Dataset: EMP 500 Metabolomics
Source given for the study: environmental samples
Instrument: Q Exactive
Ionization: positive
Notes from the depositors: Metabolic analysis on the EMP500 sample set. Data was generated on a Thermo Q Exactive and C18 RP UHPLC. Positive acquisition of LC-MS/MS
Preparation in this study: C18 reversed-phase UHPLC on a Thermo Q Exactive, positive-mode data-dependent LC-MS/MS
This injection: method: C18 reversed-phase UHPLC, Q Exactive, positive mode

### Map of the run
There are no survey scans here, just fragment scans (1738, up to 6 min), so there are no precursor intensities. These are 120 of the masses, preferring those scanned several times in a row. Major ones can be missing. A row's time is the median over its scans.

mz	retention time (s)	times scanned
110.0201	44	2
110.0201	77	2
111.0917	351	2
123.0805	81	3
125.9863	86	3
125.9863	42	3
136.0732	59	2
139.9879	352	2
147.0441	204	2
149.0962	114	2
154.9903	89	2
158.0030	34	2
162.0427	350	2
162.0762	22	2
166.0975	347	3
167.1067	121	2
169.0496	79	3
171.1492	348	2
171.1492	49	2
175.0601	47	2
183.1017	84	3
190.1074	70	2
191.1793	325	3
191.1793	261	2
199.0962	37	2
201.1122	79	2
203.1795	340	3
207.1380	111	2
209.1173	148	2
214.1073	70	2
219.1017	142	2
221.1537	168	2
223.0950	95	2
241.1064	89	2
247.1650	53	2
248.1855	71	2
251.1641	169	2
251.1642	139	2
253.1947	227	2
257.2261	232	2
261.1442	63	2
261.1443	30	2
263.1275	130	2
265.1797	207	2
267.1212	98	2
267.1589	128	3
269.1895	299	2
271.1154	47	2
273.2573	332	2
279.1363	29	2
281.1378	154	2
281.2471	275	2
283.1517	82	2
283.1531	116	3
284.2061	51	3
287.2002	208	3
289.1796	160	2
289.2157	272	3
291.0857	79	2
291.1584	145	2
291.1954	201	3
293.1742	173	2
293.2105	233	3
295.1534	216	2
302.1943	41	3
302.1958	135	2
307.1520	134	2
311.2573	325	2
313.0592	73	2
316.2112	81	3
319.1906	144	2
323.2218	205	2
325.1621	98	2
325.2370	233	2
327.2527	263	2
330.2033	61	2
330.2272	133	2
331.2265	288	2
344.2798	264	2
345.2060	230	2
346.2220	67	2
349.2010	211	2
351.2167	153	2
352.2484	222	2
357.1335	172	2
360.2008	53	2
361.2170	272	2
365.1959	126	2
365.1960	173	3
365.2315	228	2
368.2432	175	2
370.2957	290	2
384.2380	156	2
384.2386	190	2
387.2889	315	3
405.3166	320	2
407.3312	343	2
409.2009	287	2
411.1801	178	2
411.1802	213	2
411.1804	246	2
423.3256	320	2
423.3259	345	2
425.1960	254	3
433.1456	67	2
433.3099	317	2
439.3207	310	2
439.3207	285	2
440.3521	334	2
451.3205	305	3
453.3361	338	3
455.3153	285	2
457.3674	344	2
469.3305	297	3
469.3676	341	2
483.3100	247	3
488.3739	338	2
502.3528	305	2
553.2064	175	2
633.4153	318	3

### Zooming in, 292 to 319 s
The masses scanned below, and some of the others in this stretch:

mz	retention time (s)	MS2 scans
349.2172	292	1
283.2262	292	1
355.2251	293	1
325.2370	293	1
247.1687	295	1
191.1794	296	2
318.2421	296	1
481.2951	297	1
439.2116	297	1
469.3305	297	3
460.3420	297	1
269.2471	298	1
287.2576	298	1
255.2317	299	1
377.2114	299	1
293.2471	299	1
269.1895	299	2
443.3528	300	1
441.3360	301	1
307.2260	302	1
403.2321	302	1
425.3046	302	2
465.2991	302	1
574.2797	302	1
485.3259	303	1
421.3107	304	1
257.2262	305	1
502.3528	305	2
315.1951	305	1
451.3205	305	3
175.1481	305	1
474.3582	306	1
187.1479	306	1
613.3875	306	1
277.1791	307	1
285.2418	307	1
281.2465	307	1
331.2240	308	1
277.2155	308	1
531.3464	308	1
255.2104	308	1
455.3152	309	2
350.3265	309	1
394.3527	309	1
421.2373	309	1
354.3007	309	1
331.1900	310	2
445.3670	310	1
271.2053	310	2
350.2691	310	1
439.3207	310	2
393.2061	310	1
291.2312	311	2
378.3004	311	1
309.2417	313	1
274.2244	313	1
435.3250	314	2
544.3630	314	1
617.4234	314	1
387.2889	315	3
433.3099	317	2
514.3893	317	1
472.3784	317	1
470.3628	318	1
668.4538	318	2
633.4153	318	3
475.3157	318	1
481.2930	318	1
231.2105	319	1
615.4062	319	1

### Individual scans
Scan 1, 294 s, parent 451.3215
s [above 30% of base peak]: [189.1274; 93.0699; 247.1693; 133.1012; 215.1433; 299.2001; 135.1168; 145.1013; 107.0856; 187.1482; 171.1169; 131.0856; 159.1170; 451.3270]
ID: Ion formula C30H43O3+; adduct and structure open. (p = 0.99).
Annotated peaks: 93.0699: C7H9+; 107.0856: C8H11+; 171.1169: C13H15+; 187.1482: C14H19+; 189.1274: C13H17O+; 215.1433: C15H19O+; 247.1693: C16H23O2+; 299.2001: C20H27O2+ (C10H16O lost)

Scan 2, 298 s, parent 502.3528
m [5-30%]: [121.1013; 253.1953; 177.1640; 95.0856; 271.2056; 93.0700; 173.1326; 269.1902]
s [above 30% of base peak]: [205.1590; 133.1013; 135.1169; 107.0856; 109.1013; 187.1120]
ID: C30H48NO5+; most likely C30H44O5 as [M+NH4]+. No structure assigned. (p = 0.94).
Annotated peaks: 93.0700: C7H9+; 95.0856: C7H11+; 107.0856: C8H11+; 109.1013: C8H13+; 177.1640: C13H21+; 187.1120: C13H15O+; 205.1590: C14H21O+; 253.1953: C19H25+; 269.1902: C19H25O+; 271.2056: C19H27O+

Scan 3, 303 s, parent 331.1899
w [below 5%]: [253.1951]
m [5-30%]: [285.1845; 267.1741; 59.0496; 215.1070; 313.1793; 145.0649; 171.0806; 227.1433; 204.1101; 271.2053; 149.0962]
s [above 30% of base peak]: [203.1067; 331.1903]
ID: Tentatively 15-Hydroxy-7-oxodehydroabietic acid, CC(C)(O)c1ccc2c(c1)C(=O)CC1C(C)(C(=O)O)CCCC21C (C20H26O4, [M+H]+). (p = 0.55). Likely class: Prenol lipids.
Annotated peaks: 59.0496: C3H7O+; 145.0649: C10H9O+ (C10H18O3 lost); 149.0962: C10H13O+ (C10H14O3 lost); 171.0806: C12H11O+ (C8H16O3 lost); 203.1067: C13H15O2+ (C7H12O2 lost); 215.1070: C14H15O2+ (C6H12O2 lost); 227.1433: C16H19O+ (C4H8O3 lost); 253.1951: C19H25+ (CH2O4 lost); 267.1741: C19H23O+ (CH2O2 + H2O lost); 285.1845: C19H25O2+ (CH2O2 lost); 313.1793: C20H25O3+ (H2O lost); 331.1903: precursor
Structure candidates for C20H26O4 [M+H]+, most likely first: 0.55 15-Hydroxy-7-oxodehydroabietic acid, CC(C)(O)c1ccc2c(c1)C(=O)CC1C(C)(C(=O)O)CCCC21C; 0.45 not listed

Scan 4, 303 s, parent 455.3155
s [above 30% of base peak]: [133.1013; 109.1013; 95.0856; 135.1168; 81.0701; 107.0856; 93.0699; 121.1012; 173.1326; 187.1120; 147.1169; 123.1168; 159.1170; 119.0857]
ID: Ion formula C29H43O4+; adduct and structure open. (p = 1.00).
Annotated peaks: 81.0701: C6H9+; 93.0699: C7H9+; 95.0856: C7H11+; 107.0856: C8H11+; 109.1013: C8H13+; 119.0857: C9H11+; 187.1120: C13H15O+

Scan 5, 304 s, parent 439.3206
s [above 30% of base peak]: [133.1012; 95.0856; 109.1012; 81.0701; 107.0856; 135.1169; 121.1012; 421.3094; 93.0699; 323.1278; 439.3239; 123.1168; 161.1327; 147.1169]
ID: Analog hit: enoxolone | CC1(C(=O)O)CCC2(C)CCC3(C)C(=CC(=O)C4C5(C)CCC(O)C(C)(C)C5CCC43C)C2C1 | [M+H-H2O]+ | delta -14.0157 | -CH2. (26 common, 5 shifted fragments) That gives C29H43O3+. The formula is firmer than the structure.
Annotated peaks: 81.0701: C6H9+; 93.0699: C7H9+; 95.0856: C7H11+; 107.0856: C8H11+; 109.1012: C8H13+; 161.1327: C12H17+; 421.3094: C29H41O2+ (H2O lost); 439.3239: precursor

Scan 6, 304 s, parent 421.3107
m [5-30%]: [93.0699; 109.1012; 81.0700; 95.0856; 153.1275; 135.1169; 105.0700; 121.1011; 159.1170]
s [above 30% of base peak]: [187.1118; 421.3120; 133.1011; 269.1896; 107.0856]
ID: Best ion formula, uncertain: C29H41O2+. (p = 0.80).
Annotated peaks: 81.0700: C6H9+; 93.0699: C7H9+; 95.0856: C7H11+; 105.0700: C8H9+; 107.0856: C8H11+; 109.1012: C8H13+; 153.1275: C10H17O+; 187.1118: C13H15O+; 269.1896: C19H25O+ (C10H16O lost); 421.3120: precursor

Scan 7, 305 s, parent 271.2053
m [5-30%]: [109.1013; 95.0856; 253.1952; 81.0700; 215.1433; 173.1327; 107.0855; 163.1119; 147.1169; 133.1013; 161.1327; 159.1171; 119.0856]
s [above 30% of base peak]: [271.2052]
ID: Ion formula C19H27O+; adduct and structure open. (p = 1.00).
Annotated peaks: 81.0700: C6H9+ (C13H18O lost); 95.0856: C7H11+ (C12H16O lost); 107.0855: C8H11+ (C11H16O lost); 109.1013: C8H13+ (C11H14O lost); 119.0856: C9H11+ (C10H16O lost); 161.1327: C12H17+ (C7H10O lost); 163.1119: C11H15O+ (C8H12 lost); 215.1433: C15H19O+ (C4H8 lost); 253.1952: C19H25+ (H2O lost); 271.2052: precursor

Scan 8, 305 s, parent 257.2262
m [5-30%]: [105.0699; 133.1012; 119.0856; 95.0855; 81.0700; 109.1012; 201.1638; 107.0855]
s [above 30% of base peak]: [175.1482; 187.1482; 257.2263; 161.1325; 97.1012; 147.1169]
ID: Ion formula C19H29+; adduct and structure open. (p = 1.00).
Annotated peaks: 81.0700: C6H9+ (C13H20 lost); 95.0855: C7H11+ (C12H18 lost); 97.1012: C7H13+ (C12H16 lost); 105.0699: C8H9+ (C11H20 lost); 107.0855: C8H11+ (C11H18 lost); 109.1012: C8H13+ (C11H16 lost); 119.0856: C9H11+ (C10H18 lost); 161.1325: C12H17+ (C7H12 lost); 175.1482: C13H19+ (C6H10 lost); 187.1482: C14H19+ (C5H10 lost); 201.1638: C15H21+ (C4H8 lost); 257.2263: precursor

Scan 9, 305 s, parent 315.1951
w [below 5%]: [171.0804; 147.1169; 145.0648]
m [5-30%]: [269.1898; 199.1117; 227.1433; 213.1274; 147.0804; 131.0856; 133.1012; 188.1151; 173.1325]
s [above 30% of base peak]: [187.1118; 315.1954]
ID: C20H26O3, [M+H]+: 1,4a-dimethyl-9-oxo-7-propan-2-yl-3,4,10,10a-tetrahydro-2H-phenanthrene-1-carboxylic acid or an isomer (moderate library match). CC(C)c1ccc2c(c1)C(=O)CC1C(C)(C(=O)O)CCCC21C.
Annotated peaks: 145.0648: C10H9O+ (C10H18O2 lost); 147.0804: C10H11O+ (C10H16O2 lost); 171.0804: C12H11O+ (C8H16O2 lost); 187.1118: C13H15O+ (C7H12O2 lost); 199.1117: C14H15O+ (C6H12O2 lost); 213.1274: C15H17O+ (C5H10O2 lost); 227.1433: C16H19O+ (C4H8O2 lost); 269.1898: C19H25O+ (CH2O2 lost); 315.1954: precursor

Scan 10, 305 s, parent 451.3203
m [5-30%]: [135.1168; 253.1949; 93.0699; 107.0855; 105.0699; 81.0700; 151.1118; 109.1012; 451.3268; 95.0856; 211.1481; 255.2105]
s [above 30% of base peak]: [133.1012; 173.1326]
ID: Ion formula C30H43O3+; adduct and structure open. (p = 0.99).
Annotated peaks: 81.0700: C6H9+; 93.0699: C7H9+; 95.0856: C7H11+; 105.0699: C8H9+; 107.0855: C8H11+; 109.1012: C8H13+; 151.1118: C10H15O+; 211.1481: C16H19+; 253.1949: C19H25+ (C11H18O3 lost); 255.2105: C19H27+ (C11H16O3 lost)

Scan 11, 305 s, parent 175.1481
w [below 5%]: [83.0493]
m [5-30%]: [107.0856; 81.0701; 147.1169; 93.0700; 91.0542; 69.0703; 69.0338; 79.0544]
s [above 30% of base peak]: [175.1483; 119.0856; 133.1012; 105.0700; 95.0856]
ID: Ion formula C13H19+; adduct and structure open. (p = 1.00).
Annotated peaks: 69.0703: C5H9+ (C8H10 lost); 79.0544: C6H7+ (C7H12 lost); 81.0701: C6H9+ (C7H10 lost); 91.0542: C7H7+ (C6H12 lost); 93.0700: C7H9+ (C6H10 lost); 95.0856: C7H11+ (C6H8 lost); 105.0700: C8H9+ (C5H10 lost); 107.0856: C8H11+ (C5H8 lost); 119.0856: C9H11+ (C4H8 lost); 175.1483: precursor
Structure candidates for C13H20O [M+H-H2O]+, most likely first: 0.12 2,5,5-trimethyl-1,3,6,7-tetrahydronaphthalen-2-ol, CC1(O)CC=C2C(=CCCC2(C)C)C1; 0.03 CC1=CC2=CC(O)CC(C)(C)C2CC1 (in silico); 0.85 not listed

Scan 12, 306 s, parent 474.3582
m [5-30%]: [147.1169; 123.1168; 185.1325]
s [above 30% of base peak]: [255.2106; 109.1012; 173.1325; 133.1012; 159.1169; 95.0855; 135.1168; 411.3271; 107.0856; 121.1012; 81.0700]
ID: Ion formula C29H48NO4+; adduct and structure open. (p = 0.97).
Annotated peaks: 81.0700: C6H9+; 95.0855: C7H11+; 107.0856: C8H11+; 109.1012: C8H13+; 185.1325: C14H17+; 255.2106: C19H27+; 411.3271: C28H43O2+ (CH5NO2 lost)

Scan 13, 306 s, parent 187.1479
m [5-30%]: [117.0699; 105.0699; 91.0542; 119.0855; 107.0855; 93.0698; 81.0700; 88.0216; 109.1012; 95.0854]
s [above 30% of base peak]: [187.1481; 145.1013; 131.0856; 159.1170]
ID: Ion formula C14H19+; adduct and structure open. (p = 1.00).
Annotated peaks: 81.0700: C6H9+ (C8H10 lost); 91.0542: C7H7+ (C7H12 lost); 93.0698: C7H9+ (C7H10 lost); 95.0854: C7H11+ (C7H8 lost); 105.0699: C8H9+ (C6H10 lost); 107.0855: C8H11+ (C6H8 lost); 109.1012: C8H13+ (C6H6 lost); 117.0699: C9H9+ (C5H10 lost); 119.0855: C9H11+ (C5H8 lost); 187.1481: precursor

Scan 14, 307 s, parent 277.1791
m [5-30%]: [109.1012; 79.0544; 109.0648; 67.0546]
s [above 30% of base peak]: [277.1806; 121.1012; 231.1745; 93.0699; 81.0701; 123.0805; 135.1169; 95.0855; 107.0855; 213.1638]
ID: Ion formula C17H25O3+; adduct and structure open. (p = 0.99).
Annotated peaks: 67.0546: C5H7+; 79.0544: C6H7+ (C11H18O3 lost); 81.0701: C6H9+ (C11H16O3 lost); 93.0699: C7H9+ (C10H16O3 lost); 95.0855: C7H11+ (C10H14O3 lost); 107.0855: C8H11+ (C9H14O3 lost); 109.0648: C7H9O+ (C10H16O2 lost); 109.1012: C8H13+ (C9H12O3 lost); 123.0805: C8H11O+ (C9H14O2 lost); 213.1638: C16H21+ (CH2O2 + H2O lost); 231.1745: C16H23O+ (CH2O2 lost); 277.1806: precursor
Structure candidates for C17H24O3 [M+H]+, most likely first: 0.10 13-Keto-8(14)-Podocarpen-18-oic acid, CC1(C(=O)O)CCCC2(C)C3CCC(=O)C=C3CCC12; 0.90 not listed

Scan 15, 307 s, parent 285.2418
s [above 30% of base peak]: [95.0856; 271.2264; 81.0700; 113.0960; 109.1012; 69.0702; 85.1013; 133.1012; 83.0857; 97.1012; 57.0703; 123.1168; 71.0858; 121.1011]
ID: C17H33O3+; most likely C17H32O3 as [M+H]+. No structure assigned. (p = 0.87).
Annotated peaks: 57.0703: C4H9+; 69.0702: C5H9+; 71.0858: C5H11+; 81.0700: C6H9+; 83.0857: C6H11+; 85.1013: C6H13+; 95.0856: C7H11+ (C10H22O3 lost); 97.1012: C7H13+ (C10H20O3 lost); 109.1012: C8H13+ (C9H20O3 lost); 113.0960: C7H13O+ (C10H20O2 lost); 271.2264: C16H31O3+ (CH2 lost)
Structure candidates for C17H32O3 [M+H]+, most likely first: 0.10 methyl 12-oxohexadecanoate, CCCCC(=O)CCCCCCCCCCC(=O)OC; 0.03 methyl 11-oxohexadecanoate, CCCCCC(=O)CCCCCCCCCC(=O)OC; 0.87 not listed

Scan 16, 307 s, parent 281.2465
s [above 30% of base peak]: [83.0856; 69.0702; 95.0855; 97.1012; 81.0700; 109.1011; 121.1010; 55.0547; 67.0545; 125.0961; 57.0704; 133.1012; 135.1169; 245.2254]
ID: Ion formula C18H33O2+; adduct and structure open. (p = 1.00). Likely class: Fatty Acyls.
Annotated peaks: 55.0547: C4H7+; 57.0704: C4H9+; 67.0545: C5H7+; 69.0702: C5H9+; 81.0700: C6H9+; 83.0856: C6H11+ (C12H22O2 lost); 95.0855: C7H11+ (C11H22O2 lost); 97.1012: C7H13+ (C11H20O2 lost); 109.1011: C8H13+ (C10H20O2 lost); 125.0961: C8H13O+ (C10H20O lost); 245.2254: C18H29+ (2 H2O lost)

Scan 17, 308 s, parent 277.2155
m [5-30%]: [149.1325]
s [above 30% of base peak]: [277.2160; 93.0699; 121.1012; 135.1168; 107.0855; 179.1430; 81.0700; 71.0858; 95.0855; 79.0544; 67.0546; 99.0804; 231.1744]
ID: Ion formula C18H29O2+; adduct and structure open. (p = 1.00).
Annotated peaks: 67.0546: C5H7+; 71.0858: C5H11+; 79.0544: C6H7+ (C12H22O2 lost); 81.0700: C6H9+ (C12H20O2 lost); 93.0699: C7H9+ (C11H20O2 lost); 95.0855: C7H11+ (C11H18O2 lost); 99.0804: C6H11O+ (C12H18O lost); 107.0855: C8H11+ (C10H18O2 lost); 149.1325: C11H17+ (C7H12O2 lost); 179.1430: C12H19O+ (C6H10O lost); 231.1744: C16H23O+ (C2H6O lost); 277.2160: precursor

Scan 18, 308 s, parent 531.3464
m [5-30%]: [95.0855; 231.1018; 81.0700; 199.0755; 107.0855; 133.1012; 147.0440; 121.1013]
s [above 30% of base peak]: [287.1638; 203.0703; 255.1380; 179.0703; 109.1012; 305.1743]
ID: The ion is best explained as C35H47O4+.
Annotated peaks: 81.0700: C6H9+; 95.0855: C7H11+; 107.0855: C8H11+; 109.1012: C8H13+; 147.0440: C9H7O2+; 179.0703: C10H11O3+; 199.0755: C13H11O2+; 203.0703: C12H11O3+; 231.1018: C14H15O3+; 255.1380: C17H19O2+; 287.1638: C18H23O3+; 305.1743: C18H25O4+

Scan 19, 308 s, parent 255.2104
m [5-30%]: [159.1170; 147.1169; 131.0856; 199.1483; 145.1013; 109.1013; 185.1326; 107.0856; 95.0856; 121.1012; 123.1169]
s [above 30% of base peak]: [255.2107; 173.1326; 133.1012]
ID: Ion formula C19H27+; adduct and structure open. (p = 1.00). Likely class: Steroids and steroid derivatives.
Annotated peaks: 95.0856: C7H11+ (C12H16 lost); 107.0856: C8H11+ (C11H16 lost); 109.1013: C8H13+ (C11H14 lost); 185.1326: C14H17+ (C5H10 lost); 199.1483: C15H19+ (C4H8 lost); 255.2107: precursor

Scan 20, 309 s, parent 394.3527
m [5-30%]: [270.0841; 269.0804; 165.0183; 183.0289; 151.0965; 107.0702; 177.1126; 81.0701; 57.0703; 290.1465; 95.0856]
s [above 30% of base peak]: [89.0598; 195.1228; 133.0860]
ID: C21H48NO5+; most likely C21H44O5 as [M+NH4]+. No structure assigned. (p = 0.93). Likely class: Organooxygen compounds.
Annotated peaks: 57.0703: C4H9+; 81.0701: C6H9+; 95.0856: C7H11+; 107.0702: C4H11O3+; 151.0965: C6H15O4+; 195.1228: C8H19O5+ (C13H29N lost)
Structure candidates for C21H44O5 [M+NH4]+, most likely first: 0.13 2-[2-[2-(2-tridecoxyethoxy)ethoxy]ethoxy]ethanol, CCCCCCCCCCCCCOCCOCCOCCOCCO; 0.06 2-[2-[2-(2-tridecan-7-yloxyethoxy)ethoxy]ethoxy]ethanol, CCCCCCC(CCCCCC)OCCOCCOCCOCCO; 0.04 CCCCCCCCCCCC(C)OCCOCCOCCOCCO (in silico); 0.77 not listed

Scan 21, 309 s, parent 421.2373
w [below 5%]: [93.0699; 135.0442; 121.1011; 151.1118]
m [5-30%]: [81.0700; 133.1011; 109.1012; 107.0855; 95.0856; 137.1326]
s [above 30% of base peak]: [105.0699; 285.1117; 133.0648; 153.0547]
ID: Best ion formula, uncertain: C27H33O4+. (p = 0.83).
Annotated peaks: 81.0700: C6H9+; 93.0699: C7H9+; 95.0856: C7H11+; 105.0699: C8H9+; 107.0855: C8H11+; 109.1012: C8H13+; 133.0648: C9H9O+; 135.0442: C8H7O2+; 137.1326: C10H17+; 151.1118: C10H15O+; 153.0547: C8H9O3+; 285.1117: C17H17O4+ (C10H16 lost)

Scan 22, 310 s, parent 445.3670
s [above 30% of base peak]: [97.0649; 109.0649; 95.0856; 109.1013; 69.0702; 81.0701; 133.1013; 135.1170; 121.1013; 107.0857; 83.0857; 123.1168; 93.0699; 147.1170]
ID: Level 3: related to the [M+H-H2O]+ ion of Protopanaxadiol, CC(C)=CCCC(C)(O)C1CCC2(C)C1C(O)CC1C3(C)CCC(O)C(C)(C)C3CCC12C, with +O -CH2 (+1.9793 Da). (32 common, 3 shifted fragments) Ion formula C29H49O3+. The formula is firmer than the structure.
Annotated peaks: 69.0702: C5H9+; 81.0701: C6H9+; 83.0857: C6H11+; 93.0699: C7H9+; 95.0856: C7H11+; 97.0649: C6H9O+; 107.0857: C8H11+; 109.0649: C7H9O+; 109.1013: C8H13+

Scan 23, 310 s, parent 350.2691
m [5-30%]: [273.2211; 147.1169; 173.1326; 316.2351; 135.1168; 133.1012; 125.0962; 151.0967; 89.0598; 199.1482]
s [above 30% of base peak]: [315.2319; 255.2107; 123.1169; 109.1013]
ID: Ion formula C21H36NO3+; adduct and structure open. (p = 1.00).
Annotated peaks: 109.1013: C8H13+; 125.0962: C8H13O+; 255.2107: C19H27+; 273.2211: C19H29O+ (C2H7NO2 lost); 315.2319: C21H31O2+ (H2O + NH3 lost)

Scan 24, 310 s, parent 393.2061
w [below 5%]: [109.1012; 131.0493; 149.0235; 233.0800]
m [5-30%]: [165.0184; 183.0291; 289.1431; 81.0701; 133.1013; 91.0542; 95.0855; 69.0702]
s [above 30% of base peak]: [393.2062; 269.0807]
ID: C25H29O4+; most likely C25H28O4 as [M+H]+. No structure assigned. (p = 0.83).
Annotated peaks: 69.0702: C5H9+; 81.0701: C6H9+; 91.0542: C7H7+; 95.0855: C7H11+; 109.1012: C8H13+; 131.0493: C9H7O+; 149.0235: C8H5O3+; 165.0184: C8H5O4+; 233.0800: C13H13O4+ (C12H16 lost); 269.0807: C16H13O4+ (C9H16 lost); 289.1431: C17H21O4+ (C8H8 lost); 393.2062: precursor

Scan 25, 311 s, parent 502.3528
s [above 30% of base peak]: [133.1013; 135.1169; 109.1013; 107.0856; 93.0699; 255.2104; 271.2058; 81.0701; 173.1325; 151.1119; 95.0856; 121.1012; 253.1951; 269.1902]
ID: C30H48NO5+; most likely C30H44O5 as [M+NH4]+. No structure assigned. (p = 0.97).
Annotated peaks: 81.0701: C6H9+; 93.0699: C7H9+; 95.0856: C7H11+; 107.0856: C8H11+; 109.1013: C8H13+; 151.1119: C10H15O+; 253.1951: C19H25+; 255.2104: C19H27+; 269.1902: C19H25O+; 271.2058: C19H27O+

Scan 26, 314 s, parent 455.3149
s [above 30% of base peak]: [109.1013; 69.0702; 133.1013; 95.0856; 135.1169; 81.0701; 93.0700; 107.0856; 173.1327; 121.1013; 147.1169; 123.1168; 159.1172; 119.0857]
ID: Ion formula C29H43O4+; adduct and structure open. (p = 1.00).
Annotated peaks: 69.0702: C5H9+; 81.0701: C6H9+; 93.0700: C7H9+; 95.0856: C7H11+; 107.0856: C8H11+; 109.1013: C8H13+; 119.0857: C9H11+

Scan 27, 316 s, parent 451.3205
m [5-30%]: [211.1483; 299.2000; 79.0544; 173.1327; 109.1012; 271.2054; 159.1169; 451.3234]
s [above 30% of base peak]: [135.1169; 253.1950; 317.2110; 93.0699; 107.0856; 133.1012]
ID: Ion formula C30H43O3+; adduct and structure open. (p = 1.00). Likely class: Prenol lipids.
Annotated peaks: 79.0544: C6H7+; 93.0699: C7H9+; 107.0856: C8H11+; 109.1012: C8H13+; 211.1483: C16H19+; 253.1950: C19H25+ (C11H18O3 lost); 271.2054: C19H27O+ (C11H16O2 lost); 299.2000: C20H27O2+ (C10H16O lost); 317.2110: C20H29O3+ (C10H14 lost); 451.3234: precursor

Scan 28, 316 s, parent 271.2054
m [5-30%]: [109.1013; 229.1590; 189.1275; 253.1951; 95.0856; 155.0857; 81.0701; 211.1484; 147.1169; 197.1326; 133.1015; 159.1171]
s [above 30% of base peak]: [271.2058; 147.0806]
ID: Ion formula C19H27O+; adduct and structure open. (p = 0.99).
Annotated peaks: 81.0701: C6H9+ (C13H18O lost); 95.0856: C7H11+ (C12H16O lost); 109.1013: C8H13+ (C11H14O lost); 147.0806: C10H11O+ (C9H16 lost); 155.0857: C12H11+ (C7H16O lost); 189.1275: C13H17O+ (C6H10 lost); 197.1326: C15H17+ (C4H10O lost); 211.1484: C16H19+ (C3H8O lost); 229.1590: C16H21O+ (C3H6 lost); 253.1951: C19H25+ (H2O lost); 271.2058: precursor

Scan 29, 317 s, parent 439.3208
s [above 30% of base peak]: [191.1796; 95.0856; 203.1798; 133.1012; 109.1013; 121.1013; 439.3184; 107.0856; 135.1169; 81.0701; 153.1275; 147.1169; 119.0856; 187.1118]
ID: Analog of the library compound (CC(=CCCC(C)C1CCC2(C)C3=CCC4C(C)(C)C(=O)CCC4(C)C3CCC12C)C(=O)O); mass difference -16.0313, -CH4. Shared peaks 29, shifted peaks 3. So [M+H]+ of C29H42O3. Treat the relationship as a lead only.
Annotated peaks: 81.0701: C6H9+; 95.0856: C7H11+; 107.0856: C8H11+; 109.1013: C8H13+; 119.0856: C9H11+; 203.1798: C15H23+; 439.3184: precursor

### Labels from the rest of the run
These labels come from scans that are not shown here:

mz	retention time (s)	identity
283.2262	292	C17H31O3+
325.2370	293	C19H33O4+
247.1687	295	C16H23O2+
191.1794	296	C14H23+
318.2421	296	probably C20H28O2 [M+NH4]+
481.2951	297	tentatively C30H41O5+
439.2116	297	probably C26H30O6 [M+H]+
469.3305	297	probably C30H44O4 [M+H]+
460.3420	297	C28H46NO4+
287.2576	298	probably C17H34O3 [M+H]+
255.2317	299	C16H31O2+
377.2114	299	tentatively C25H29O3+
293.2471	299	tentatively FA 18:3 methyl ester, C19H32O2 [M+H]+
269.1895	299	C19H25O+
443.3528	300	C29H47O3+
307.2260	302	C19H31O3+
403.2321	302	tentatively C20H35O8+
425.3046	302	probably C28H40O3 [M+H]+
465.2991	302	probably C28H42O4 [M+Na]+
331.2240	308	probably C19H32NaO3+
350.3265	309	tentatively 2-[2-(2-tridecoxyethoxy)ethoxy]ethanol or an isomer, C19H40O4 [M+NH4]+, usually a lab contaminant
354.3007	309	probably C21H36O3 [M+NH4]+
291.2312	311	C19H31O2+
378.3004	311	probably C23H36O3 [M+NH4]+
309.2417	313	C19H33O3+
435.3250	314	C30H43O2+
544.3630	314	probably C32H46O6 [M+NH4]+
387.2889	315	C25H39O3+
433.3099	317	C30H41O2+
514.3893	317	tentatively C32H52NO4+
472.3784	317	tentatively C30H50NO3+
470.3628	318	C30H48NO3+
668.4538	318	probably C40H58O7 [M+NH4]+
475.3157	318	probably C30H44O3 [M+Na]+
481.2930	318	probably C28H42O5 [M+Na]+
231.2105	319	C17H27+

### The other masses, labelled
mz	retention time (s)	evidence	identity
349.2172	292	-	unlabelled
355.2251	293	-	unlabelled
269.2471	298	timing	probably [M+H-H2O]+ of the molecule that gives 287.2576 (C17H34O3)
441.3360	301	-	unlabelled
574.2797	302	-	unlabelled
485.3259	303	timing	probably [M+H]+ of the molecule that gives 502.3528 (C30H44O5)
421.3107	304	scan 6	tentatively C29H41O2+
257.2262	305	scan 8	C19H29+
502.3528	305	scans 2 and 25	probably C30H44O5 [M+NH4]+
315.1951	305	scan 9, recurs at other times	tentatively 1,4a-dimethyl-9-oxo-7-propan-2-yl-3,4,10,10a-tetrahydro-2H-phenanthrene-1-carboxylic acid or an isomer, C20H26O3 [M+H]+ (perhaps background, or a peak's tail)
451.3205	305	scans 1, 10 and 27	C30H43O3+
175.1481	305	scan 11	C13H19+
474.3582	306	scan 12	C29H48NO4+
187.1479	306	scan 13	C14H19+
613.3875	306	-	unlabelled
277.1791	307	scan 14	C17H25O3+
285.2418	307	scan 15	probably C17H32O3 [M+H]+
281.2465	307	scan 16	C18H33O2+
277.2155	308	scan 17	C18H29O2+
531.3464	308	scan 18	C35H47O4+
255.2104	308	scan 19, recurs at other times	C19H27+ (perhaps background, or a peak's tail)
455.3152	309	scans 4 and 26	C29H43O4+
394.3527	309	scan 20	probably C21H44O5 [M+NH4]+
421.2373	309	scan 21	tentatively C27H33O4+
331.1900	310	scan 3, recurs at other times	tentatively 15-Hydroxy-7-oxodehydroabietic acid, C20H26O4 [M+H]+ (perhaps background, or a peak's tail)
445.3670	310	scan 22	C29H49O3+
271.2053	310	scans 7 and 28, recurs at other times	C19H27O+ (perhaps background, or a peak's tail)
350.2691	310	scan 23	C21H36NO3+
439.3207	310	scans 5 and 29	probably C29H42O3 [M+H]+
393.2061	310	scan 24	probably C25H28O4 [M+H]+
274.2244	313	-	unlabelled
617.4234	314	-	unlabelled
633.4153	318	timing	probably [M+H-H2O]+ of the molecule that gives 668.4538 (C40H58O7)
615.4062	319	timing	probably [M+H-2H2O]+ of the molecule that gives 668.4538 (C40H58O7)

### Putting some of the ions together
- At 298 s, 2 masses probably come from one molecule, C17H34O3: 287.2576 [M+H]+ and 269.2471 [M+H-H2O]+.
- At 305 s, 2 masses probably come from one molecule, C30H44O5: 502.3528 [M+NH4]+ and 485.3259 [M+H]+.
- At 318 s, 3 masses probably come from one molecule, C40H58O7: 668.4538 [M+NH4]+, 633.4153 [M+H-H2O]+ and 615.4062 [M+H-2H2O]+.